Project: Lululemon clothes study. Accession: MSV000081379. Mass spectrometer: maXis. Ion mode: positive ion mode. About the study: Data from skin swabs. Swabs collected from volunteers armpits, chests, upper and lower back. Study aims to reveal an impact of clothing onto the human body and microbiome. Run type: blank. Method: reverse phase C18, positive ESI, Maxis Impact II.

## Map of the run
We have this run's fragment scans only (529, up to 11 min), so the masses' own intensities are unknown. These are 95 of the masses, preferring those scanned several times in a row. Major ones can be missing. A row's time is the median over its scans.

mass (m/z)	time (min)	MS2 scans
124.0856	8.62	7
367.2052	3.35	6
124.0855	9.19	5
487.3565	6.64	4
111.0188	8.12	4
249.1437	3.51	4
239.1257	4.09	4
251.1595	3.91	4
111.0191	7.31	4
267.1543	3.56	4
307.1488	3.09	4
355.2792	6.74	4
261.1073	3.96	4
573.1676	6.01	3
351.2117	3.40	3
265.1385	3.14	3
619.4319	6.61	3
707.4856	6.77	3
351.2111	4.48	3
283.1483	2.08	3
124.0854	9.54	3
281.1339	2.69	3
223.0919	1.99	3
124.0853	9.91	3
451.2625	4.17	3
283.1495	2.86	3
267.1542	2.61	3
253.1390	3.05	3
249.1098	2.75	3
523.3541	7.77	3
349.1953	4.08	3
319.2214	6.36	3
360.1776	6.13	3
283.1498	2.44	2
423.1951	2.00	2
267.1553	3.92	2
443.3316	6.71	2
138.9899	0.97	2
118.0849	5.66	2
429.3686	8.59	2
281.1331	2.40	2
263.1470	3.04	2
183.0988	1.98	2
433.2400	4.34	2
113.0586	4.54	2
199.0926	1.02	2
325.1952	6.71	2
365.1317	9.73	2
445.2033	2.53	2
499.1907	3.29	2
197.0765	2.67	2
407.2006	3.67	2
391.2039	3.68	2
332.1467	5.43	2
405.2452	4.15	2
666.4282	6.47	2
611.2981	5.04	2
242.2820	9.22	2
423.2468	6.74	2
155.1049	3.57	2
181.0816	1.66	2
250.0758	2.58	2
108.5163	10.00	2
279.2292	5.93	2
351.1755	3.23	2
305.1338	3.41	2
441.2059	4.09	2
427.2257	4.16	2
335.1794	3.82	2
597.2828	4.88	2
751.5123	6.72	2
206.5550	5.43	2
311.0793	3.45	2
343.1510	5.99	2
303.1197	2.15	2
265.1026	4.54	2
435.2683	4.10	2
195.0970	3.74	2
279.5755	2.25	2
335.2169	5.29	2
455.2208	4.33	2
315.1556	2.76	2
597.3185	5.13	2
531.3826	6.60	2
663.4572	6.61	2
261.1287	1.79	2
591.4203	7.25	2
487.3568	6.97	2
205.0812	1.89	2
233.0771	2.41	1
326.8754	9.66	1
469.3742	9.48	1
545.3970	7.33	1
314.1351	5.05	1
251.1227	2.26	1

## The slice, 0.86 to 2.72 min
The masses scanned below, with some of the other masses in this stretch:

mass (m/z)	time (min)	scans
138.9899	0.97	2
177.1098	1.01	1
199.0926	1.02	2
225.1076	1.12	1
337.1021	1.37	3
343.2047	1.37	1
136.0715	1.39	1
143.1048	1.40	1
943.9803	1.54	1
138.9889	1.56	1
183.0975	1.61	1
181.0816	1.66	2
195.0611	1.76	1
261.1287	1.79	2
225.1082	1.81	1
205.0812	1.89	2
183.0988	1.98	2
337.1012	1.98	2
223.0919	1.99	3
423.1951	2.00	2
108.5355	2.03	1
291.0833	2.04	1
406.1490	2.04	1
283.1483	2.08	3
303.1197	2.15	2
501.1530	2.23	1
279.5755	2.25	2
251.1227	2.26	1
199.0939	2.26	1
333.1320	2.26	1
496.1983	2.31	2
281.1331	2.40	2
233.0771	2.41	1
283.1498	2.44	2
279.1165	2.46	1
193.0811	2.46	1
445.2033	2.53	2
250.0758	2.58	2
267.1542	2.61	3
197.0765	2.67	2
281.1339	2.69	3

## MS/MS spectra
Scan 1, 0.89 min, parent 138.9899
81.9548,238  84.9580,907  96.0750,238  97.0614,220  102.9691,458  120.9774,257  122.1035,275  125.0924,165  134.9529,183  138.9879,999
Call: Likely calcium adduct ion: CaCH7O5+. This scan alone may not settle the call. (p = 0.82)

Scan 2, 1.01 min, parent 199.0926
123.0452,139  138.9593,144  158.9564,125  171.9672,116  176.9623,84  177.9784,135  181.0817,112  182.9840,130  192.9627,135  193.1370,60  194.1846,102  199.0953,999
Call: Tentative composition C8H16NaO4+. This ion alone may not settle the call.

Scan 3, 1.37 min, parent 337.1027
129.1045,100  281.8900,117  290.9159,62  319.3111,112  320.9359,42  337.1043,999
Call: Tentative composition C18H18NaO5+. This ion alone may not settle the call.

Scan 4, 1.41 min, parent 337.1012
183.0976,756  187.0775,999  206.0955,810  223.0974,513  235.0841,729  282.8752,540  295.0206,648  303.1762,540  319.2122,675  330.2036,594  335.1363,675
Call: Tentative composition C18H18NaO5+. This ion alone may not settle the call.

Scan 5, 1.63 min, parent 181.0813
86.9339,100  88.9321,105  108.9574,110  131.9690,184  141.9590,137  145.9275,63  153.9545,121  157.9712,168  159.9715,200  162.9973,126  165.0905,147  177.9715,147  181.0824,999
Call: Tentative composition C8H14NaO3+. This ion alone may not settle the call.

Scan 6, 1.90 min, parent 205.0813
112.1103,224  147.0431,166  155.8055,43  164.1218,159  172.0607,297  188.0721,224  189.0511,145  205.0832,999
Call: Tentative composition C10H14NaO3+. This ion alone may not settle the call.

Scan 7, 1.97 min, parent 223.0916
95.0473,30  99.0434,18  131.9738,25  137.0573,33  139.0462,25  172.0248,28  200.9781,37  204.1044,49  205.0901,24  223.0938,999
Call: Tentative composition C10H16NaO4+. This scan alone may not settle the call.

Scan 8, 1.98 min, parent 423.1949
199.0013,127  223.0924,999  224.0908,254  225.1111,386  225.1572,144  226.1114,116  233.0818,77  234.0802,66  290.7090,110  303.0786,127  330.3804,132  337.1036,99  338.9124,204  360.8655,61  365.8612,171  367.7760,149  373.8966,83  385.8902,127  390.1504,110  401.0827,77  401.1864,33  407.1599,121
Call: Tentative composition C20H32NaO8+. This scan alone may not settle the call. (p = 0.81).
Fragment ions: 223.0924 = C10H16NaO4+

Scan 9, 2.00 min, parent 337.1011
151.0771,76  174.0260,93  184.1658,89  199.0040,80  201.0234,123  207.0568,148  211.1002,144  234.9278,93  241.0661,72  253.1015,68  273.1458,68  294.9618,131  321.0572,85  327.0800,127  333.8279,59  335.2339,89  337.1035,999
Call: Tentative composition C18H18NaO5+. This ion alone may not settle the call.

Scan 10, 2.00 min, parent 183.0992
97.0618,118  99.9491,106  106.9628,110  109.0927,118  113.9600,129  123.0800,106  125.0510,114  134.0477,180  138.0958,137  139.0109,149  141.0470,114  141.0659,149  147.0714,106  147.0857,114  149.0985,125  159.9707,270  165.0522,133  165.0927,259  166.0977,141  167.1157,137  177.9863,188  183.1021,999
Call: The ion is C10H15O3+. This scan alone may not settle the call. Much of the strong signal is not assigned to this ion.

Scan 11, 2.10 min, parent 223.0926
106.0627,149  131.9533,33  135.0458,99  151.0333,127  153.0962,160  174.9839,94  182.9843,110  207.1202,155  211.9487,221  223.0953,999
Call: Tentative composition C10H16NaO4+. This scan alone may not settle the call.

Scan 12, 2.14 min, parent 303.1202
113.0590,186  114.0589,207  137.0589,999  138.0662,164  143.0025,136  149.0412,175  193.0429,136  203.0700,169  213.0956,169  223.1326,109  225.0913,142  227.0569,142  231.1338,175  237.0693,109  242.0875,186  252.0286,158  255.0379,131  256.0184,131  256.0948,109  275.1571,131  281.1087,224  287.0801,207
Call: The ion is C17H19O5+. This scan alone may not settle the call. Much of the strong signal is not assigned to this ion.

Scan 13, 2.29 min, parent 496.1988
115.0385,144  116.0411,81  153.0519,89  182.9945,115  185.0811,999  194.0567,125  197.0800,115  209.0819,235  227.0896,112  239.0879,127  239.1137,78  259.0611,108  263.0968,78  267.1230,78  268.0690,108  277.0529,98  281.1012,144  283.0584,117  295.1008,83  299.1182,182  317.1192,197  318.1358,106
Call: Ion C20H34NO13+, likely [M+NH4]+ of C20H30O13; structure open. (p = 0.80).
Chance of each structure for C20H30O13 [M+NH4]+: COc1cc(OC2OC(COC3OCC(O)C(O)C3O)C(O)C(O)C2O)cc(OC)c1OC (0.14) | Kelampayoside A, COc1cc(OC2OC(COC3OCC(O)(CO)C3O)C(O)C(O)C2O)cc(OC)c1OC (0.12) | other (0.74)
Fragment ions: 295.1008 = C11H19O9+ | 277.0529 = C10H13O9+ | 268.0690 = C8H14NO9+ | 267.1230 = C14H19O5+ | 259.0611 = C14H11O5+ | 239.1137 = C9H19O7+ | 239.0879 = C19H11+ | 227.0896 = C11H15O5+ | 209.0819 = C11H13O4+ | 197.0800 = C10H13O4+ | 185.0811 = C9H13O4+ | 115.0385 = C5H7O3+

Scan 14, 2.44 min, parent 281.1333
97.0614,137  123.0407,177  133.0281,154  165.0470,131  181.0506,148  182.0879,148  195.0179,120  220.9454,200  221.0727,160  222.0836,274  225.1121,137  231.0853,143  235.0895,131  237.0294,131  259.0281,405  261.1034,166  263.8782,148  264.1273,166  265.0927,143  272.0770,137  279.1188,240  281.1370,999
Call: Tentative composition C13H22NaO5+. This ion alone may not settle the call.

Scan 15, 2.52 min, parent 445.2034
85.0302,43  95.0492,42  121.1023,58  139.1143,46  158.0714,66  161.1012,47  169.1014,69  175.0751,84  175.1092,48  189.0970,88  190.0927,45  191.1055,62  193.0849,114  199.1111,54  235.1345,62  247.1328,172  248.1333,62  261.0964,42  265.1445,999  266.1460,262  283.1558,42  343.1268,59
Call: Ion C21H33O10+, likely [M+H]+ of C21H32O10; structure open. (p = 0.79).
Fragment ions: 283.1558 = C15H23O5+ | 265.1445 = C15H21O4+ | 261.0964 = C11H17O7+ | 247.1328 = C15H19O3+ | 235.1345 = C14H19O3+ | 199.1111 = C14H15O+ | 193.0849 = C11H13O3+ | 191.1055 = C12H15O2+ | 175.0751 = C11H11O2+ | 169.1014 = C13H13+ | 121.1023 = C9H13+ | 95.0492 = C6H7O+ | 85.0302 = C4H5O2+

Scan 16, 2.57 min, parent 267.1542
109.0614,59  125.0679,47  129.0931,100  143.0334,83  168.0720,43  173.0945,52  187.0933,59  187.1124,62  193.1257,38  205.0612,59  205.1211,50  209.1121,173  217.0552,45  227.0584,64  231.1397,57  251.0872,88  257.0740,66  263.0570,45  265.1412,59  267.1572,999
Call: Tentative composition C13H24NaO4+. This scan alone may not settle the call.

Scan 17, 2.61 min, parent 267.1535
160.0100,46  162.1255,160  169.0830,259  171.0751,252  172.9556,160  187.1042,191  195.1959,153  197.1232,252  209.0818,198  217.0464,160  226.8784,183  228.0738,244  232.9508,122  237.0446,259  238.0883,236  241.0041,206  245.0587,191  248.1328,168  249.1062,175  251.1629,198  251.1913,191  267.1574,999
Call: Tentative composition C13H24NaO4+. This scan alone may not settle the call.

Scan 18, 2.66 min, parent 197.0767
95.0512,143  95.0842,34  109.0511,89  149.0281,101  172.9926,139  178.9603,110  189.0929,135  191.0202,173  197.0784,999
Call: Tentative composition C8H14NaO4+. This scan alone may not settle the call.

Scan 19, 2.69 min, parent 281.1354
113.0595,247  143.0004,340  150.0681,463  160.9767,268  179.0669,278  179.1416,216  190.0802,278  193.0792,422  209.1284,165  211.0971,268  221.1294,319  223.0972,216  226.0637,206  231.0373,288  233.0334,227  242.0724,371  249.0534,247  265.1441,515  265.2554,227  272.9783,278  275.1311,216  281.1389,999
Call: Tentative composition C15H21O5+. This scan alone may not settle the call.

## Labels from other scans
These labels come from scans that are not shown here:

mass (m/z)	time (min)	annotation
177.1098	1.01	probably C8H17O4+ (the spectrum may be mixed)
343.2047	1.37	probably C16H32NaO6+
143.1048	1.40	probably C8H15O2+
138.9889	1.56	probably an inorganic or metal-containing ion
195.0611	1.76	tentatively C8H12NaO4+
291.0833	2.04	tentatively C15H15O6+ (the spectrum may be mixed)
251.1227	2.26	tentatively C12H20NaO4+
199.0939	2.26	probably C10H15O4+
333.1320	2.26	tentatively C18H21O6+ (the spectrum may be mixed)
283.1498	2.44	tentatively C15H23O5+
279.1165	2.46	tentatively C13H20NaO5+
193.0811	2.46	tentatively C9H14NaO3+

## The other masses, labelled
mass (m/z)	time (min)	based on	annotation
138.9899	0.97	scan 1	probably a calcium adduct ion
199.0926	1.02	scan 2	tentatively C8H16NaO4+
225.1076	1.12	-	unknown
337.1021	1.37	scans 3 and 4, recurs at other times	tentatively C18H18NaO5+ (perhaps background, or a peak's tail)
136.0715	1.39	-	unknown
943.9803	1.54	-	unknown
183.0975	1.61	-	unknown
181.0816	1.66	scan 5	tentatively C8H14NaO3+
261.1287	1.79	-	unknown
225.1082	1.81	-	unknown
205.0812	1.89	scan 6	tentatively C10H14NaO3+
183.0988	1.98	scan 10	probably C10H15O3+ (the spectrum may be mixed)
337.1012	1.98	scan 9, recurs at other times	tentatively C18H18NaO5+ (perhaps background, or a peak's tail)
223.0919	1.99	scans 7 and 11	tentatively C10H16NaO4+
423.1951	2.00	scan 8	tentatively C20H32NaO8+
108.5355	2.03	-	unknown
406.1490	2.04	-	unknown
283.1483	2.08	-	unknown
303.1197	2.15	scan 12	probably C17H19O5+ (the spectrum may be mixed)
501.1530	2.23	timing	probably [M+Na]+ of the molecule that gives 496.1983 (C20H30O13)
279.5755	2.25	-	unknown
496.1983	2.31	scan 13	probably C20H30O13 [M+NH4]+
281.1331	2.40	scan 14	tentatively C13H22NaO5+
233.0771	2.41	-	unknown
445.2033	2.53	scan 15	probably C21H32O10 [M+H]+
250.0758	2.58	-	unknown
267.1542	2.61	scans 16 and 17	tentatively C13H24NaO4+
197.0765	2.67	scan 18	tentatively C8H14NaO4+
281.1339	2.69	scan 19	tentatively C15H21O5+

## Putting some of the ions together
- At 2.31 min, 2 masses probably come from one molecule, C20H30O13: 496.1983 [M+NH4]+ and 501.1530 [M+Na]+.